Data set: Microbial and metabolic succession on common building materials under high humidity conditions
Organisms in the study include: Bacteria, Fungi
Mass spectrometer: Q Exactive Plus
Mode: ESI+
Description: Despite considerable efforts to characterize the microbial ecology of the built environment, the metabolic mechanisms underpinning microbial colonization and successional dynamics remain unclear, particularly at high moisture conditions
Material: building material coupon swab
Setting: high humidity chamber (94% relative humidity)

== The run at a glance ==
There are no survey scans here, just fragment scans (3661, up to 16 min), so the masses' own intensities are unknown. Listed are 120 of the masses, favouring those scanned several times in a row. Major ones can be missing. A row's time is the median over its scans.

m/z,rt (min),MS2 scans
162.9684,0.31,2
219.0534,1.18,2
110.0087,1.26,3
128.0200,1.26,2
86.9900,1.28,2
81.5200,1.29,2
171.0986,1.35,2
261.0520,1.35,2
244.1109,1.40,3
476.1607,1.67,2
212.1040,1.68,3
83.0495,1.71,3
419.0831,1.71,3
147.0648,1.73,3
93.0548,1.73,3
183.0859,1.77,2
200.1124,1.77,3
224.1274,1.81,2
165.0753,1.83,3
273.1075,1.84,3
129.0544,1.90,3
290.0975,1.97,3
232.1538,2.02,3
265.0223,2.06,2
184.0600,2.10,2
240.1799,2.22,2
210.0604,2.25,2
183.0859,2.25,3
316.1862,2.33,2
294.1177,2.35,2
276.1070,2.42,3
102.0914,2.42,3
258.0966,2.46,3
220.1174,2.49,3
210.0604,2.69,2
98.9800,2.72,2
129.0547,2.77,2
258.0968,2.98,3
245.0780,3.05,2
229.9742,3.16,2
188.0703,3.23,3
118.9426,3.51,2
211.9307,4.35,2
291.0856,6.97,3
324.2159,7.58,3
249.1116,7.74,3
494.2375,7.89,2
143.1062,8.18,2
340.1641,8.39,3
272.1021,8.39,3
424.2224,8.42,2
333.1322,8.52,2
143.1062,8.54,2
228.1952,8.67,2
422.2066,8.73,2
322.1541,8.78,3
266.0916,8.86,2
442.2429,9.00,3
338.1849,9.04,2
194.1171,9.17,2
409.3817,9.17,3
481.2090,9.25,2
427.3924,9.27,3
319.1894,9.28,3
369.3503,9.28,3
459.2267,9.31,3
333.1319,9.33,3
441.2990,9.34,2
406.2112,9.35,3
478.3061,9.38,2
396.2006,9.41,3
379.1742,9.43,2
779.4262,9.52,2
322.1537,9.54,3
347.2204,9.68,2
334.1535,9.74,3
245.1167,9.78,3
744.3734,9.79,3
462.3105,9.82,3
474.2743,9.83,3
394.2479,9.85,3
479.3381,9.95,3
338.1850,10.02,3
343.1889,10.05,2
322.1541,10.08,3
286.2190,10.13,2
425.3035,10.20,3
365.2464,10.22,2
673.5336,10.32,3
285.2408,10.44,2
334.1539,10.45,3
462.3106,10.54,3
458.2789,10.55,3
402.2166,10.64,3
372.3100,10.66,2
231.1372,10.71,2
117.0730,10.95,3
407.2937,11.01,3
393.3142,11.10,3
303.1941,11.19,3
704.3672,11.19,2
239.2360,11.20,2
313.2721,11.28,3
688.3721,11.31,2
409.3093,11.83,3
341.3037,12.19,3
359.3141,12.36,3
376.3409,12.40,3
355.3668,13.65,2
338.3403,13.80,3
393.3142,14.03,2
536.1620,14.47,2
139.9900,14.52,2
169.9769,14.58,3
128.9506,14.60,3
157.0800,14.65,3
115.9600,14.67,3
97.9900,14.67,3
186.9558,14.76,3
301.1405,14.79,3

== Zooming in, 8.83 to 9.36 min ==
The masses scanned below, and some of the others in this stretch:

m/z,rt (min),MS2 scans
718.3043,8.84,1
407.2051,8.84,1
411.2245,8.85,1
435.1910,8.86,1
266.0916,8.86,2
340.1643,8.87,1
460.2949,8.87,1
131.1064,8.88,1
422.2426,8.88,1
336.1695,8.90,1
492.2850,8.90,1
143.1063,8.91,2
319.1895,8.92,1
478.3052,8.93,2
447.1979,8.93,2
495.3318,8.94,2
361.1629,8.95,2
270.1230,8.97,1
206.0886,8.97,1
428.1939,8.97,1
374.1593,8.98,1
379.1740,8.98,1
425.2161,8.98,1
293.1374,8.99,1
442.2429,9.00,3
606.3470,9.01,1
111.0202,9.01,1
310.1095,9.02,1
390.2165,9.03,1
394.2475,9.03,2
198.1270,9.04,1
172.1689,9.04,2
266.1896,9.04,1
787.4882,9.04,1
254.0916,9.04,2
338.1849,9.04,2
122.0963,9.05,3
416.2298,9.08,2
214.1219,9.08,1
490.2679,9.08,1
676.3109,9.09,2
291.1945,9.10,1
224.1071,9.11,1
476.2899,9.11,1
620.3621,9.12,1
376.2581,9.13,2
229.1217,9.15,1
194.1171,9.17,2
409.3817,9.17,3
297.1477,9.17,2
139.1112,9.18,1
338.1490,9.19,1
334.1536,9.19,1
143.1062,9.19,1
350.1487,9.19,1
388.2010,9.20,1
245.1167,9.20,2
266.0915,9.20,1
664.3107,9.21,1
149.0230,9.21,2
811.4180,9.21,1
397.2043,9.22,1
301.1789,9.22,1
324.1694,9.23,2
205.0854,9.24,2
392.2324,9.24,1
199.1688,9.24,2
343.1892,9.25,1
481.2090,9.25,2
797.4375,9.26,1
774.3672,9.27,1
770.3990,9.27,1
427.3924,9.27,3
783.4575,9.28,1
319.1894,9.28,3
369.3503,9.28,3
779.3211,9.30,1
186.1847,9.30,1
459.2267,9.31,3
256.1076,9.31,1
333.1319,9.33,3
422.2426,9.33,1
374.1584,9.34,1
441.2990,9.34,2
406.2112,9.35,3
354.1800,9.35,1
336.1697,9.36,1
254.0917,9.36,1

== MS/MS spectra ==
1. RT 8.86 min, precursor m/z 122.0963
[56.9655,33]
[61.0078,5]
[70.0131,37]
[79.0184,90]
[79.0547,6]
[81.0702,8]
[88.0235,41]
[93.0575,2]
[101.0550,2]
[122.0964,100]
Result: The ion is C8H12N+. A better scan would help confirm this. Some main peaks are unassigned, so the spectrum may be mixed.

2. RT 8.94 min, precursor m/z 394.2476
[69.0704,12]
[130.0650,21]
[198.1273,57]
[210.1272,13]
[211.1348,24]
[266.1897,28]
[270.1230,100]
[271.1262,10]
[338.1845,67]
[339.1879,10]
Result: Ion C24H32N3O2+, likely [M+H]+ of C24H31N3O2; structure open.
Peaks:
  m/z 270.1230 C15H16N3O2+
  m/z 266.1897 C19H24N+
  m/z 211.1348 C15H17N+•
  m/z 210.1272 C15H16N+
  m/z 198.1273 C14H16N+
  m/z 130.0650 C9H8N+
  m/z 69.0704 C5H9+
Structure candidates for C24H31N3O2 [M+H]+, most likely first:
  tardioxopiperazine A, C=CC(C)(C)c1[nH]c2ccc(CC=C(C)C)cc2c1CC1N=C(O)C(C)N=C1O, p=24%
  C=CC(C)(C)c1[nH]c2c(CC=C(C)C)cccc2c1CC1NC(=O)C(C)NC1=O, p=20%
  CC(C)=CCC12CC3C(=O)NC(C)C(=O)N3C1(CC=C(C)C)Nc1ccccc12, p=5%
  CC(C)=CCN1c2ccccc2C2(CC=C(C)C)CC3C(=O)NC(C)C(=O)N3C12, p=4%
  none of these, p=47%

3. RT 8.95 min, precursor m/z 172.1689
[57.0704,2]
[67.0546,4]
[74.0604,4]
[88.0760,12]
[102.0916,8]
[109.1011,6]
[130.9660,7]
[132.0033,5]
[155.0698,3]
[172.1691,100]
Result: Ion C10H22NO+, likely [M+H]+ of C10H21NO; structure open.
Peaks:
  m/z 172.1691 C10H22NO+ (precursor)
  m/z 109.1011 C8H13+
  m/z 102.0916 C5H12NO+ (loss of C5H10)
  m/z 88.0760 C4H10NO+ (loss of C6H12)
  m/z 74.0604 C3H8NO+ (loss of C7H14)
  m/z 67.0546 C5H7+
  m/z 57.0704 C4H9+
Structure candidates for C10H21NO [M+H]+, most likely first:
  Decanamide, CCCCCCCCCC(N)=O, p=19%
  N,N-Dimethyloctanamide, CCCCCCCC(=O)N(C)C, p=8%
  none of these, p=73%

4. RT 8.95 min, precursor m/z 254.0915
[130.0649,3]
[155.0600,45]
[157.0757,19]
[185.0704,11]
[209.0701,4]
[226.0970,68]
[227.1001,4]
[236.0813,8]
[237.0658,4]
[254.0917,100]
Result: The ion is C14H12N3O2+.
Peaks:
  m/z 254.0917 C14H12N3O2+ (precursor)
  m/z 237.0658 C14H9N2O2+ (loss of NH3)
  m/z 236.0813 C14H10N3O+ (loss of H2O)
  m/z 226.0970 C13H12N3O+ (loss of CO)
  m/z 209.0701 C13H9N2O+ (loss of CH3NO)
  m/z 185.0704 C11H9N2O+ (loss of C3H3NO)
  m/z 157.0757 C10H9N2+ (loss of C4H3NO2)
  m/z 155.0600 C10H7N2+ (loss of C4H5NO2)
  m/z 130.0649 C9H8N+

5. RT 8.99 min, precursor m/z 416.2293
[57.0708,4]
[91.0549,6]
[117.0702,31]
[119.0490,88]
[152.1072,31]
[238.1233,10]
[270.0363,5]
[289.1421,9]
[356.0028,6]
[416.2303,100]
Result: Elutes with scan 2, and the two masses fit one molecule, C24H31N3O2, as [M+H]+ there and [M+Na]+ here. The ion is then C24H31N3NaO2+.
Peaks:
  m/z 416.2303 C24H31N3NaO2+ (precursor)
  m/z 238.1233 C16H16NO+
  m/z 152.1072 C9H14NO+
  m/z 119.0490 C8H7O+
  m/z 117.0702 C9H9+
  m/z 91.0549 C7H7+
  m/z 57.0708 C4H9+

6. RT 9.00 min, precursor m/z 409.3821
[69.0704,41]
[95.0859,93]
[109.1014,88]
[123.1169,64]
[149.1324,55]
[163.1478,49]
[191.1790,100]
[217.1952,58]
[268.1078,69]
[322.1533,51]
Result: The ion is C30H49+.
Peaks:
  m/z 217.1952 C16H25+
  m/z 191.1790 C14H23+
  m/z 163.1478 C12H19+
  m/z 149.1324 C11H17+
  m/z 123.1169 C9H15+
  m/z 109.1014 C8H13+
  m/z 95.0859 C7H11+
  m/z 69.0704 C5H9+

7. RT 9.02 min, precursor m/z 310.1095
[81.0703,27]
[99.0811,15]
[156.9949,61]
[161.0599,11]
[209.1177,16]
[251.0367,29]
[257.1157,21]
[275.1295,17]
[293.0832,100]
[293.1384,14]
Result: Tentative composition C15H20NO4S+.
Peaks:
  m/z 293.0832 C15H17O4S+ (loss of NH3)
  m/z 251.0367 C12H11O4S+ (loss of C3H9N)
  m/z 209.1177 C12H17O3+
  m/z 161.0599 C10H9O2+
  m/z 156.9949 C6H5O3S+
  m/z 99.0811 C6H11O+
  m/z 81.0703 C6H9+

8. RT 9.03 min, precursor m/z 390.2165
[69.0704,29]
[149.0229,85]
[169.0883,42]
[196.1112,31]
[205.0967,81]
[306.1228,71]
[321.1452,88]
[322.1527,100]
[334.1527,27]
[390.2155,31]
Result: Tentative composition C24H28N3O2+.
Peaks:
  m/z 390.2155 C24H28N3O2+ (precursor)
  m/z 306.1228 C18H16N3O2+ (loss of C6H12)
  m/z 205.0967 C11H13N2O2+
  m/z 196.1112 C14H14N+
  m/z 169.0883 C12H11N+•
  m/z 69.0704 C5H9+
Structure candidates for C24H27N3O2 [M+H]+, most likely first:
  C=CC(C)(C)c1[nH]c2cc(CC=C(C)C)ccc2c1C=c1nc(O)c(=C)nc1O, p=20%
  C=CC(C)(C)c1[nH]c2c(CC=C(C)C)cccc2c1C=c1nc(O)c(=C)[nH]c1=O, p=11%
  C=CC(C)(C)c1[nH]c2ccc(CC=C(C)C)cc2c1C=c1nc(O)c(=C)[nH]c1=O, p=10%
  CC(C)=CCOc1[nH]c2ccccc2c1C=Nc1ccc(N2CCOCC2)cc1 (in silico), p=3%
  none of these, p=56%

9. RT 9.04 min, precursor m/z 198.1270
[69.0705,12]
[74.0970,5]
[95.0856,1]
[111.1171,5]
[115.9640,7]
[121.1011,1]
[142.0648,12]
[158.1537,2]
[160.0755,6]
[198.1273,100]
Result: Tentative composition C14H16N+. A better scan would help confirm this.
Peaks:
  m/z 198.1273 C14H16N+ (precursor)
  m/z 142.0648 C10H8N+ (loss of C4H8)
  m/z 121.1011 C9H13+ (loss of C5H3N)
  m/z 95.0856 C7H11+
  m/z 69.0705 C5H9+

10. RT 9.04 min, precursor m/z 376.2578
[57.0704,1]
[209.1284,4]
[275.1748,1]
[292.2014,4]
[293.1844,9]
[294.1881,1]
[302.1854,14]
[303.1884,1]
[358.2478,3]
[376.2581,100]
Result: Likely CC(C)(C)C(=O)Nc1cc(NC(=O)C(C)(C)C)cc(NC(=O)C(C)(C)C)c1 (C21H33N3O3, [M+H]+).
Peaks:
  m/z 376.2581 C21H34N3O3+ (precursor)
  m/z 358.2478 C21H32N3O2+ (loss of H2O)
  m/z 302.1854 C17H24N3O2+ (loss of C4H10O)
  m/z 292.2014 C16H26N3O2+ (loss of C5H8O)
  m/z 275.1748 C16H23N2O2+
  m/z 209.1284 C11H17N2O2+
  m/z 57.0704 C4H9+
Structure candidates for C21H33N3O3 [M+H]+, most likely first:
  CC(C)(C)C(=O)Nc1cc(NC(=O)C(C)(C)C)cc(NC(=O)C(C)(C)C)c1, p=76%
  none of these, p=24%

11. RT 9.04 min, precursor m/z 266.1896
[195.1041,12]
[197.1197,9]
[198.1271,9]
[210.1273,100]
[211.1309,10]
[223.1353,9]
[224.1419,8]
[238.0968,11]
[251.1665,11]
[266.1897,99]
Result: The ion is C19H24N+.
Peaks:
  m/z 266.1897 C19H24N+ (precursor)
  m/z 251.1665 C18H21N+•
  m/z 210.1273 C15H16N+ (loss of C4H8)
  m/z 198.1271 C14H16N+ (loss of C5H8)
  m/z 195.1041 C14H13N+•

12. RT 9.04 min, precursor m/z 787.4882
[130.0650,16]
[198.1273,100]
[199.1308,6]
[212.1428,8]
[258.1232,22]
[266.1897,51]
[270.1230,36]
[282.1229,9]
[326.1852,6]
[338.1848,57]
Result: Comes out with scan 2, and the two masses fit one molecule, C24H31N3O2, as [M+H]+ there and [2M+H]+ here. So this ion is probably C48H63N6O4+.
Peaks:
  m/z 282.1229 C16H16N3O2+
  m/z 270.1230 C15H16N3O2+
  m/z 266.1897 C19H24N+
  m/z 258.1232 C14H16N3O2+
  m/z 212.1428 C15H18N+
  m/z 198.1273 C14H16N+
  m/z 130.0650 C9H8N+

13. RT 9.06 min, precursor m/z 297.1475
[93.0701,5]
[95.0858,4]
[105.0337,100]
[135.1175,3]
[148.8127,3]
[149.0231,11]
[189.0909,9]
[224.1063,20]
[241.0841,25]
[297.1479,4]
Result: Tentative composition C19H21O3+.
Peaks:
  m/z 297.1479 C19H21O3+ (precursor)
  m/z 189.0909 C12H13O2+
  m/z 149.0231 C8H5O3+
  m/z 105.0337 C7H5O+
  m/z 95.0858 C7H11+
  m/z 93.0701 C7H9+

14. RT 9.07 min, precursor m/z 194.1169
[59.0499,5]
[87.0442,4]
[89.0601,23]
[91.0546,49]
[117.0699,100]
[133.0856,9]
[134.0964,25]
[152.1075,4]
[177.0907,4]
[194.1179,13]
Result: The ion is C11H16NO2+.
Peaks:
  m/z 194.1179 C11H16NO2+ (precursor)
  m/z 177.0907 C11H13O2+ (loss of NH3)
  m/z 134.0964 C9H12N+ (loss of C2H4O2)
  m/z 117.0699 C9H9+ (loss of C2H7NO2)
  m/z 91.0546 C7H7+
  m/z 87.0442 C4H7O2+
  m/z 59.0499 C3H7O+

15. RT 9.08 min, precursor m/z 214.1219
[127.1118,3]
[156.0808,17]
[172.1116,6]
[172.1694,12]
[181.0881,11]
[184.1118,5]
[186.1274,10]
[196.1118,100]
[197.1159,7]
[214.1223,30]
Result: The ion is C14H16NO+.
Peaks:
  m/z 214.1223 C14H16NO+ (precursor)
  m/z 196.1118 C14H14N+ (loss of H2O)
  m/z 186.1274 C13H16N+ (loss of CO)
  m/z 184.1118 C13H14N+ (loss of CH2O)
  m/z 181.0881 C13H11N+•
  m/z 172.1116 C12H14N+ (loss of C2H2O)
  m/z 156.0808 C11H10N+ (loss of C3H6O)

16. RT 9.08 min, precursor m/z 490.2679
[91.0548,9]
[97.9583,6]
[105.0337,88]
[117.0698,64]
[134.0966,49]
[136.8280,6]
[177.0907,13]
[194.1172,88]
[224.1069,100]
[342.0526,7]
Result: Ion C29H36N3O4+, likely [M+NH4]+ of C29H32N2O4; structure open.
Peaks:
  m/z 224.1069 C15H14NO+
  m/z 194.1172 C11H16NO2+
  m/z 177.0907 C11H13O2+
  m/z 134.0966 C9H12N+
  m/z 117.0698 C9H9+
  m/z 105.0337 C7H5O+
  m/z 91.0548 C7H7+
Structure candidates for C29H32N2O4 [M+NH4]+, most likely first:
  CC(=O)OCC(Cc1ccccc1)NC(=O)C(CCCc1ccccc1)NC(=O)c1ccccc1 (in silico), p=13%
  none of these, p=87%

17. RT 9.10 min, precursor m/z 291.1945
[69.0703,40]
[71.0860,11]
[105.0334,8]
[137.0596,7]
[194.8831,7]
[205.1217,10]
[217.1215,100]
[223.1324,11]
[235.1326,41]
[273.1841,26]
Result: The ion is C18H27O3+.
Peaks:
  m/z 273.1841 C18H25O2+ (loss of H2O)
  m/z 235.1326 C14H19O3+ (loss of C4H8)
  m/z 223.1324 C13H19O3+ (loss of C5H8)
  m/z 217.1215 C14H17O2+ (loss of C4H10O)
  m/z 205.1217 C13H17O2+ (loss of C5H10O)
  m/z 137.0596 C8H9O2+
  m/z 105.0334 C7H5O+
  m/z 71.0860 C5H11+
  m/z 69.0703 C5H9+

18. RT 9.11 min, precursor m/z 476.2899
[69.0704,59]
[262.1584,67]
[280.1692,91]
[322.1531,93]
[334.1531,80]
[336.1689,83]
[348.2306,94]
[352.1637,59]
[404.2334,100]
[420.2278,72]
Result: Ion C29H38N3O3+, likely [M+H]+ of C29H37N3O3; structure open.
Peaks:
  m/z 420.2278 C25H30N3O3+ (loss of C4H8)
  m/z 404.2334 C25H30N3O2+ (loss of C4H8O)
  m/z 348.2306 C24H30NO+
  m/z 280.1692 C19H22NO+
  m/z 262.1584 C19H20N+
  m/z 69.0704 C5H9+

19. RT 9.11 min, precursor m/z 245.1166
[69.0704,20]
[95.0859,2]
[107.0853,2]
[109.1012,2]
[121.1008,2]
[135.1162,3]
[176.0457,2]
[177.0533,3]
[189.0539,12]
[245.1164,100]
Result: The ion is C15H17O3+.
Peaks:
  m/z 245.1164 C15H17O3+ (precursor)
  m/z 189.0539 C11H9O3+ (loss of C4H8)
  m/z 121.1008 C9H13+
  m/z 109.1012 C8H13+
  m/z 107.0853 C8H11+
  m/z 95.0859 C7H11+
  m/z 69.0704 C5H9+

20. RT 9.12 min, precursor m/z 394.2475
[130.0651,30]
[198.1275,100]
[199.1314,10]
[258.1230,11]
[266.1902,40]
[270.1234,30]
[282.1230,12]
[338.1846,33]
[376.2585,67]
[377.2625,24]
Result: Ion C24H32N3O2+, likely [M+H]+ of C24H31N3O2; structure open.
Peaks:
  m/z 282.1230 C16H16N3O2+
  m/z 270.1234 C15H16N3O2+
  m/z 266.1902 C19H24N+
  m/z 258.1230 C14H16N3O2+
  m/z 198.1275 C14H16N+
  m/z 130.0651 C9H8N+
Structure candidates for C24H31N3O2 [M+H]+, most likely first:
  tardioxopiperazine A, C=CC(C)(C)c1[nH]c2ccc(CC=C(C)C)cc2c1CC1N=C(O)C(C)N=C1O, p=24%
  C=CC(C)(C)c1[nH]c2c(CC=C(C)C)cccc2c1CC1NC(=O)C(C)NC1=O, p=20%
  CC(C)=CCC12CC3C(=O)NC(C)C(=O)N3C1(CC=C(C)C)Nc1ccccc12, p=5%
  CC(C)=CCN1c2ccccc2C2(CC=C(C)C)CC3C(=O)NC(C)C(=O)N3C12, p=4%
  none of these, p=47%

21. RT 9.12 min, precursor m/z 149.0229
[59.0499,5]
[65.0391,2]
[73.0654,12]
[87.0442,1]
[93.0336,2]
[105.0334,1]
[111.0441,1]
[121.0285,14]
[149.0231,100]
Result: The ion is C8H5O3+. May be an in-source fragment.
Peaks:
  m/z 149.0231 C8H5O3+ (precursor)
  m/z 121.0285 C7H5O2+ (loss of CO)
  m/z 105.0334 C7H5O+ (loss of CO2)
  m/z 93.0336 C6H5O+ (loss of C2O2)
  m/z 65.0391 C5H5+ (loss of C3O3)

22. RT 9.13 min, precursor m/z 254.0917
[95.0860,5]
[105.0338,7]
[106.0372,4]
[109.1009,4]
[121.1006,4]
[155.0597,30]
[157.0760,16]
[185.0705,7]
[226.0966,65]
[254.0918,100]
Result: Ion C14H12N3O2+, likely [M+H]+ of C14H11N3O2; structure open.
Peaks:
  m/z 254.0918 C14H12N3O2+ (precursor)
  m/z 226.0966 C13H12N3O+ (loss of CO)
  m/z 185.0705 C11H9N2O+ (loss of C3H3NO)
  m/z 157.0760 C10H9N2+ (loss of C4H3NO2)
  m/z 155.0597 C10H7N2+ (loss of C4H5NO2)
  m/z 105.0338 C7H5O+
Structure candidates for C14H11N3O2 [M+H]+, most likely first:
  Cc1nc(O)c(C=C2C=Nc3ccccc32)[nH]c1=O (in silico), p=23%
  none of these, p=77%

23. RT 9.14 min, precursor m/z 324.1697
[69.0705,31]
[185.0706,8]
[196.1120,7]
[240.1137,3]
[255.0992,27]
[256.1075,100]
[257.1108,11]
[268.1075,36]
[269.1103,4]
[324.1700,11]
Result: Level 2: neoechinulin A | C19H21N3O2 | [M+H]+ | C=CC(C)(C)c1[nH]c2ccccc2c1C=C1NC(=O)C(C)NC1=O The isomer C=CC(C)(C)c1[nH]c2ccccc2c1Cc1[nH]c(=O)c(C)nc1O fits about as well.
Peaks:
  m/z 324.1700 C19H22N3O2+ (precursor)
  m/z 268.1075 C15H14N3O2+ (loss of C4H8)
  m/z 256.1075 C14H14N3O2+ (loss of C5H8)
  m/z 255.0992 C14H13N3O2+•
  m/z 240.1137 C14H14N3O+ (loss of C5H8O)
  m/z 196.1120 C14H14N+
  m/z 185.0706 C11H9N2O+
  m/z 69.0705 C5H9+

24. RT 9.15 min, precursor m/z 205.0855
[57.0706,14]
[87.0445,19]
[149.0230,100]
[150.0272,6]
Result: The ion is C12H13O3+.
Peaks:
  m/z 149.0230 C8H5O3+ (loss of C4H8)
  m/z 87.0445 C4H7O2+
  m/z 57.0706 C4H9+

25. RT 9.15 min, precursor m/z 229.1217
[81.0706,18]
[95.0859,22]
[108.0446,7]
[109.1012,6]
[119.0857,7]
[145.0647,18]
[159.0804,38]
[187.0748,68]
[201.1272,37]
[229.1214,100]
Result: The ion is C15H17O2+.
Peaks:
  m/z 229.1214 C15H17O2+ (precursor)
  m/z 201.1272 C14H17O+ (loss of CO)
  m/z 187.0748 C12H11O2+ (loss of C3H6)
  m/z 159.0804 C11H11O+ (loss of C4H6O)
  m/z 145.0647 C10H9O+ (loss of C5H8O)
  m/z 119.0857 C9H11+
  m/z 109.1012 C8H13+
  m/z 95.0859 C7H11+
  m/z 81.0706 C6H9+

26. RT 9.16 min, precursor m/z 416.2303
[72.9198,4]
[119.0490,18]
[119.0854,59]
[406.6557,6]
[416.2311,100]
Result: This mass peaks at the same time as that of scan 2, and together they fit one molecule, C24H31N3O2, as [M+H]+ there and [M+Na]+ here. So this ion is probably C24H31N3NaO2+.
Peaks:
  m/z 416.2311 C24H31N3NaO2+ (precursor)
  m/z 119.0854 C9H11+
  m/z 119.0490 C8H7O+

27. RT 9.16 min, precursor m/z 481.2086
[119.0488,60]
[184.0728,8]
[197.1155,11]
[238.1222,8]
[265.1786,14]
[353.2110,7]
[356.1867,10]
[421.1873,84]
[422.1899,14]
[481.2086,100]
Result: Ion C28H30N2NaO4+, likely [M+Na]+ of C28H30N2O4; structure open. This ion alone may not settle the call.
Peaks:
  m/z 481.2086 C28H30N2NaO4+ (precursor)
  m/z 421.1873 C26H26N2NaO2+ (loss of C2H4O2)
  m/z 356.1867 C21H26NO4+
  m/z 238.1222 C16H16NO+
  m/z 197.1155 C9H18NaO3+
  m/z 119.0488 C8H7O+

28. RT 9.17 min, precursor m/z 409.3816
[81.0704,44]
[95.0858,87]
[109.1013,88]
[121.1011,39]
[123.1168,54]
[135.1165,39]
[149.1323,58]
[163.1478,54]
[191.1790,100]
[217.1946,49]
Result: The ion is C30H49+.
Peaks:
  m/z 217.1946 C16H25+
  m/z 191.1790 C14H23+
  m/z 163.1478 C12H19+
  m/z 149.1323 C11H17+
  m/z 135.1165 C10H15+
  m/z 123.1168 C9H15+
  m/z 121.1011 C9H13+
  m/z 109.1013 C8H13+
  m/z 95.0858 C7H11+
  m/z 81.0704 C6H9+

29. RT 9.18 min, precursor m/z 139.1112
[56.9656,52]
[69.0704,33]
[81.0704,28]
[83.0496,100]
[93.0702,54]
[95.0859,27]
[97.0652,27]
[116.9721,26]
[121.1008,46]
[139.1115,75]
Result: The ion is C9H15O+.
Peaks:
  m/z 139.1115 C9H15O+ (precursor)
  m/z 121.1008 C9H13+ (loss of H2O)
  m/z 97.0652 C6H9O+ (loss of C3H6)
  m/z 95.0859 C7H11+ (loss of C2H4O)
  m/z 93.0702 C7H9+ (loss of C2H6O)
  m/z 83.0496 C5H7O+ (loss of C4H8)
  m/z 81.0704 C6H9+ (loss of C3H6O)
  m/z 69.0704 C5H9+ (loss of C4H6O)
Structure candidates for C9H14O [M+H]+, most likely first:
  2,4-Nonadienal, CCCCC=CC=CC=O, p=15%
  Isophorone, CC1=CC(=O)CC(C)(C)C1, p=10%
  CC(C)C1C=CC(=O)CC1, p=4%
  none of these, p=71%

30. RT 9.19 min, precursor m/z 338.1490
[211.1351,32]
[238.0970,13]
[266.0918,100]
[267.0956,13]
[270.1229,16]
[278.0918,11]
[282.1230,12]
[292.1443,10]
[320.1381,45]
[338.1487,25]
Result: The ion is C19H20N3O3+. May be an in-source fragment.
Peaks:
  m/z 338.1487 C19H20N3O3+ (precursor)
  m/z 320.1381 C19H18N3O2+ (loss of H2O)
  m/z 292.1443 C18H18N3O+ (loss of CH2O2)
  m/z 282.1230 C16H16N3O2+ (loss of C3H4O)
  m/z 278.0918 C16H12N3O2+ (loss of C3H8O)
  m/z 270.1229 C15H16N3O2+ (loss of C4H4O)
  m/z 266.0918 C15H12N3O2+ (loss of C4H8O)
  m/z 238.0970 C14H12N3O+
  m/z 211.1351 C15H17N+•

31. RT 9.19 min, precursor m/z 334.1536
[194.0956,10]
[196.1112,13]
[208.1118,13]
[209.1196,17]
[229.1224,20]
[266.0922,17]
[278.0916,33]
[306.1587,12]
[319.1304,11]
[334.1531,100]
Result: The ion is C20H20N3O2+. May be an in-source fragment.
Peaks:
  m/z 334.1531 C20H20N3O2+ (precursor)
  m/z 319.1304 C19H17N3O2+•
  m/z 306.1587 C19H20N3O+ (loss of CO)
  m/z 278.0916 C16H12N3O2+ (loss of C4H8)
  m/z 266.0922 C15H12N3O2+ (loss of C5H8)
  m/z 229.1224 C15H17O2+
  m/z 209.1196 C15H15N+•
  m/z 208.1118 C15H14N+
  m/z 196.1112 C14H14N+
  m/z 194.0956 C14H12N+

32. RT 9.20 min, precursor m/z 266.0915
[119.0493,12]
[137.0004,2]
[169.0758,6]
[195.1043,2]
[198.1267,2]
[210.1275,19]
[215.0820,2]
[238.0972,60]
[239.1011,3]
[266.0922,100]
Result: The ion is C15H12N3O2+. May be an in-source fragment.
Peaks:
  m/z 266.0922 C15H12N3O2+ (precursor)
  m/z 238.0972 C14H12N3O+ (loss of CO)
  m/z 169.0758 C11H9N2+ (loss of C4H3NO2)
  m/z 119.0493 C8H7O+

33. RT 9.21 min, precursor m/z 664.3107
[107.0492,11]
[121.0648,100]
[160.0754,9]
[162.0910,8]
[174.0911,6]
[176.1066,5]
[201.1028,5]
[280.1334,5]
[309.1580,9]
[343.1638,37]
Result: Tentative composition C38H42N5O6+.
Peaks:
  m/z 280.1334 C18H18NO2+
  m/z 201.1028 C12H13N2O+
  m/z 176.1066 C11H14NO+
  m/z 174.0911 C11H12NO+
  m/z 162.0910 C10H12NO+
  m/z 160.0754 C10H10NO+
  m/z 121.0648 C8H9O+
  m/z 107.0492 C7H7O+

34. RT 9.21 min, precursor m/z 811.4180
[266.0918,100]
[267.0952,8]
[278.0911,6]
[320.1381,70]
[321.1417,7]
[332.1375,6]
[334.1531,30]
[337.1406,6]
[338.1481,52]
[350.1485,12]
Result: Tentative composition C48H55N6O6+. This ion alone may not settle the call.
Peaks:
  m/z 266.0918 C15H12N3O2+

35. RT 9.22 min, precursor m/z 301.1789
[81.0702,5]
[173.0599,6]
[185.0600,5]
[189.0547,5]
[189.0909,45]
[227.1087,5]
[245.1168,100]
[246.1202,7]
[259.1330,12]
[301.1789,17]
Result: The ion is C19H25O3+.
Peaks:
  m/z 301.1789 C19H25O3+ (precursor)
  m/z 259.1330 C16H19O3+ (loss of C3H6)
  m/z 245.1168 C15H17O3+ (loss of C4H8)
  m/z 189.0909 C12H13O2+
  m/z 189.0547 C11H9O3+
  m/z 185.0600 C12H9O2+
  m/z 173.0599 C11H9O2+
  m/z 81.0702 C6H9+

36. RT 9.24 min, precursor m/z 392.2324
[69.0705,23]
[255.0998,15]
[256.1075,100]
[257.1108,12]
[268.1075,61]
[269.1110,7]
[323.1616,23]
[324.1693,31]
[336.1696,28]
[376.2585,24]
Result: Ion C24H30N3O2+, likely [M+H]+ of C24H29N3O2; structure open. Class: Carboxylic acids and derivatives.
Peaks:
  m/z 336.1696 C20H22N3O2+ (loss of C4H8)
  m/z 324.1693 C19H22N3O2+ (loss of C5H8)
  m/z 323.1616 C19H21N3O2+•
  m/z 268.1075 C15H14N3O2+
  m/z 256.1075 C14H14N3O2+
  m/z 255.0998 C14H13N3O2+•
  m/z 69.0705 C5H9+
Structure candidates for C24H29N3O2 [M+H]+, most likely first:
  isoechinulin A, C=CC(C)(C)c1[nH]c2ccc(CC=C(C)C)cc2c1C=C1NC(=O)C(C)NC1=O, p=10%
  Neoechinulin D, C=CC(C)(C)c1[nH]c2cc(CC=C(C)C)ccc2c1C=C1N=C(O)C(C)N=C1O, p=4%
  none of these, p=86%

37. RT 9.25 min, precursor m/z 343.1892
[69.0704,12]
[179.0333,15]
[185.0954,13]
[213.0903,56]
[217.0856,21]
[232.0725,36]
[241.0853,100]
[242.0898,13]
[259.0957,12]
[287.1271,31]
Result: Ion C21H27O4+, likely [M+H]+ of C21H26O4; structure open.
Peaks:
  m/z 287.1271 C17H19O4+ (loss of C4H8)
  m/z 259.0957 C15H15O4+ (loss of C6H12)
  m/z 241.0853 C15H13O3+
  m/z 232.0725 C13H12O4+•
  m/z 217.0856 C13H13O3+
  m/z 213.0903 C14H13O2+
  m/z 185.0954 C13H13O+
  m/z 179.0333 C9H7O4+
  m/z 69.0704 C5H9+

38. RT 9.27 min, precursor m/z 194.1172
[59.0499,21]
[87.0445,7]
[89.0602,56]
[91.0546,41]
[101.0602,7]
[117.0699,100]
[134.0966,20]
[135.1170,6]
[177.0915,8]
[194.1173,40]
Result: The ion is C11H16NO2+.
Peaks:
  m/z 194.1173 C11H16NO2+ (precursor)
  m/z 177.0915 C11H13O2+ (loss of NH3)
  m/z 135.1170 C10H15+ (loss of CHNO2)
  m/z 134.0966 C9H12N+ (loss of C2H4O2)
  m/z 117.0699 C9H9+ (loss of C2H7NO2)
  m/z 101.0602 C5H9O2+ (loss of C6H7N)
  m/z 91.0546 C7H7+
  m/z 87.0445 C4H7O2+
  m/z 59.0499 C3H7O+

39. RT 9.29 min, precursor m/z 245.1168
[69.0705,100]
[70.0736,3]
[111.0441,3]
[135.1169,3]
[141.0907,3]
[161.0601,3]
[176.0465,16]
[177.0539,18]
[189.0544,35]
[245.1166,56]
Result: The ion is C15H17O3+.
Peaks:
  m/z 245.1166 C15H17O3+ (precursor)
  m/z 189.0544 C11H9O3+ (loss of C4H8)
  m/z 177.0539 C10H9O3+ (loss of C5H8)
  m/z 176.0465 C10H8O3+•
  m/z 69.0705 C5H9+

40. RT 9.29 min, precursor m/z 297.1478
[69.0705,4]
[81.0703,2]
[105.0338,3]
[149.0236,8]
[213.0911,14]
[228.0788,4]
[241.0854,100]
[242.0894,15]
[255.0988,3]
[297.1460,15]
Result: The ion is C19H21O3+.
Peaks:
  m/z 297.1460 C19H21O3+ (precursor)
  m/z 241.0854 C15H13O3+ (loss of C4H8)
  m/z 213.0911 C14H13O2+ (loss of C5H8O)
  m/z 149.0236 C8H5O3+

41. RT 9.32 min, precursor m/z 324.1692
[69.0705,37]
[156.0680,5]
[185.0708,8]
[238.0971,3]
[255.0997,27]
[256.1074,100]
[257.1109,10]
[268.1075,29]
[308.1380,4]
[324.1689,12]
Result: [M+H]+, C19H21N3O2, C=CC(C)(C)c1[nH]c2ccccc2c1C=C1NC(=O)C(C)NC1=O, neoechinulin A [level 2] The spectrum does not separate it from C=CC(C)(C)c1[nH]c2ccccc2c1Cc1[nH]c(=O)c(C)nc1O.
Peaks:
  m/z 324.1689 C19H22N3O2+ (precursor)
  m/z 268.1075 C15H14N3O2+ (loss of C4H8)
  m/z 256.1074 C14H14N3O2+ (loss of C5H8)
  m/z 255.0997 C14H13N3O2+•
  m/z 238.0971 C14H12N3O+ (loss of C5H10O)
  m/z 185.0708 C11H9N2O+
  m/z 69.0705 C5H9+

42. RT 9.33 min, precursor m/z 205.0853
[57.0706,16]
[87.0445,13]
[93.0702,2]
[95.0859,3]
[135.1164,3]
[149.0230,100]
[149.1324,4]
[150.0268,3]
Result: The ion is C12H13O3+.
Peaks:
  m/z 149.0230 C8H5O3+ (loss of C4H8)
  m/z 87.0445 C4H7O2+
  m/z 57.0706 C4H9+

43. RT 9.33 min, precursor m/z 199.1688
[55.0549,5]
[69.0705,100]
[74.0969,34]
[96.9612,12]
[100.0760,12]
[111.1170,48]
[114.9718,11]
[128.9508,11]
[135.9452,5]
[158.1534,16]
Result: Ion C12H23O2+, likely [M+H]+ of C12H22O2; structure open.
Peaks:
  m/z 111.1170 C8H15+ (loss of C4H8O2)
  m/z 69.0705 C5H9+
  m/z 55.0549 C4H7+

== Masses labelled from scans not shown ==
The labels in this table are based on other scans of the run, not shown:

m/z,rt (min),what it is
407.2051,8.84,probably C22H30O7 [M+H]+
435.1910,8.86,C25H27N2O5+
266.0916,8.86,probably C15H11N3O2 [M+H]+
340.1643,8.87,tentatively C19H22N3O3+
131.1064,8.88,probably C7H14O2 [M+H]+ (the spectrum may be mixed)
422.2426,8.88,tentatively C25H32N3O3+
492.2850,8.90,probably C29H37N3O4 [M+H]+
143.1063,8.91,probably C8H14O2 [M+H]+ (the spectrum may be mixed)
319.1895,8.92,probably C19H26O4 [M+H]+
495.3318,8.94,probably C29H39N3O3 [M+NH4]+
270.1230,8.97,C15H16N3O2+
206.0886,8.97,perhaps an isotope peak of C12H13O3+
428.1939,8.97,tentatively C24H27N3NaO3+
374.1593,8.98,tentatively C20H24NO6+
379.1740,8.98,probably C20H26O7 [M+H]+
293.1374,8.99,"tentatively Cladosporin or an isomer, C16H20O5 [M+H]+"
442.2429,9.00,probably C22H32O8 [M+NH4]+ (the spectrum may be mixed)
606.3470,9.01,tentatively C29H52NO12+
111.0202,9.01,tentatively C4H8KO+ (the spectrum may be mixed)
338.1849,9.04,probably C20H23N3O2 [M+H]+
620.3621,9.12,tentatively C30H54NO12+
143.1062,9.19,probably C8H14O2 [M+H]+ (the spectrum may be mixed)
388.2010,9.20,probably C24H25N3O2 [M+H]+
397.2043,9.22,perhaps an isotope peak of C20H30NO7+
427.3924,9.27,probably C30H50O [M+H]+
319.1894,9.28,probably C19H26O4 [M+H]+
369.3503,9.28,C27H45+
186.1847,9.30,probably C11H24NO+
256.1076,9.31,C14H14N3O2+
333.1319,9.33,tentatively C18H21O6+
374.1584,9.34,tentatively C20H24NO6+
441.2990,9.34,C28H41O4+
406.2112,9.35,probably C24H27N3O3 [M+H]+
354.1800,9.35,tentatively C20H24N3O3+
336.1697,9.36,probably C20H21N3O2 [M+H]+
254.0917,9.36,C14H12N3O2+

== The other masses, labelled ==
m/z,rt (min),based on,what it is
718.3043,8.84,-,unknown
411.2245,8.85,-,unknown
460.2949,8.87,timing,probably [M+H-H2O]+ of the molecule that gives 495.3318 (C29H39N3O3)
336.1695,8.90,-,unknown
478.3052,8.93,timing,probably [M+H]+ of the molecule that gives 495.3318 (C29H39N3O3)
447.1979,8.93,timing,probably [M+Na]+ of the molecule that gives 442.2429 (C22H32O8)
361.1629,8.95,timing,probably [M+H-H2O]+ of the molecule that gives 379.1740 (C20H26O7)
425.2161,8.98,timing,probably [M+H]+ of the molecule that gives 442.2429 (C22H32O8)
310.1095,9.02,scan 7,tentatively C15H20NO4S+
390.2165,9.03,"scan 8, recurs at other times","tentatively C24H28N3O2+ (perhaps background, or a peak's tail)"
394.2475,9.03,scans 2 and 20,probably C24H31N3O2 [M+H]+
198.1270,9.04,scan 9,tentatively C14H16N+
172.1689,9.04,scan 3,probably C10H21NO [M+H]+
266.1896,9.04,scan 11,C19H24N+
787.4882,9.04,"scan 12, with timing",probably [2M+H]+ of the molecule that gives 394.2475 (C24H31N3O2)
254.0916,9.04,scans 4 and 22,probably C14H11N3O2 [M+H]+
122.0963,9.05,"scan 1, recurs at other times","probably C8H12N+ (the spectrum may be mixed) (perhaps background, or a peak's tail)"
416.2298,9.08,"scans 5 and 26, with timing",probably [M+Na]+ of the molecule that gives 394.2475 (C24H31N3O2)
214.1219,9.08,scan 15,C14H16NO+
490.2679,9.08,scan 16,probably C29H32N2O4 [M+NH4]+
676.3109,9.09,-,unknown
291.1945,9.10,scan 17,C18H27O3+
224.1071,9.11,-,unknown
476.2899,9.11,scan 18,probably C29H37N3O3 [M+H]+
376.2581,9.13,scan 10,"likely CC(C)(C)C(=O)Nc1cc(NC(=O)C(C)(C)C)cc(NC(=O)C(C)(C)C)c1, C21H33N3O3 [M+H]+, usually a lab contaminant"
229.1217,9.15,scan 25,C15H17O2+
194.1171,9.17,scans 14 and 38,C11H16NO2+
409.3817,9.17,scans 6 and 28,C30H49+
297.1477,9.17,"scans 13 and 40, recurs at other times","tentatively C19H21O3+ (perhaps background, or a peak's tail)"
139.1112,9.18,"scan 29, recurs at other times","C9H15O+ (perhaps background, or a peak's tail)"
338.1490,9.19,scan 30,C19H20N3O3+
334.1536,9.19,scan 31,probably C20H20N3O2+
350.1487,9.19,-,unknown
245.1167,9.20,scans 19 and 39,C15H17O3+
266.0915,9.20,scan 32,C15H12N3O2+
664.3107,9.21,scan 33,tentatively C38H42N5O6+
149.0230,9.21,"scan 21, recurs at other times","C8H5O3+ (perhaps background, or a peak's tail)"
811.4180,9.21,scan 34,tentatively C48H55N6O6+
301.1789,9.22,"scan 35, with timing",probably [M+H-H2O]+ of the molecule that gives 319.1894 (C19H26O4)
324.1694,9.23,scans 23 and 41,"putatively neoechinulin A or an isomer, C19H21N3O2 [M+H]+"
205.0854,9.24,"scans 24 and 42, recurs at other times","C12H13O3+ (perhaps background, or a peak's tail)"
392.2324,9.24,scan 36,probably C24H29N3O2 [M+H]+
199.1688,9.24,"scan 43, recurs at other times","probably C12H22O2 [M+H]+ (perhaps background, or a peak's tail)"
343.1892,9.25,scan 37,probably C21H26O4 [M+H]+
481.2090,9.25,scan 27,probably C28H30N2O4 [M+Na]+
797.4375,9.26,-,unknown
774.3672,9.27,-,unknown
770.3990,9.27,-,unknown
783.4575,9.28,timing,probably [2M+H]+ of the molecule that gives 392.2324 (C24H29N3O2)
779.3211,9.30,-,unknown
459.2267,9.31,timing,probably [M+H]+ of the molecule that gives 481.2090 (C28H30N2O4)
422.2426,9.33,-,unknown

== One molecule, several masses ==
- At 8.94 min, 3 masses probably come from one molecule, C29H39N3O3: 495.3318 [M+NH4]+, 478.3052 [M+H]+ and 460.2949 [M+H-H2O]+.
- At 8.98 min, 2 masses probably come from one molecule, C20H26O7: 379.1740 [M+H]+ and 361.1629 [M+H-H2O]+.
- At 9.00 min, 3 masses probably come from one molecule, C22H32O8: 442.2429 [M+NH4]+, 425.2161 [M+H]+ and 447.1979 [M+Na]+.
- At 9.03 min, 3 masses probably come from one molecule, C24H31N3O2: 394.2475 [M+H]+, 416.2298 [M+Na]+ and 787.4882 [2M+H]+.
- At 9.24 min, 2 masses probably come from one molecule, C24H29N3O2: 392.2324 [M+H]+ and 783.4575 [2M+H]+.
- At 9.25 min, 2 masses probably come from one molecule, C28H30N2O4: 481.2090 [M+Na]+ and 459.2267 [M+H]+.
- At 9.28 min, 2 masses probably come from one molecule, C19H26O4: 319.1894 [M+H]+ and 301.1789 [M+H-H2O]+.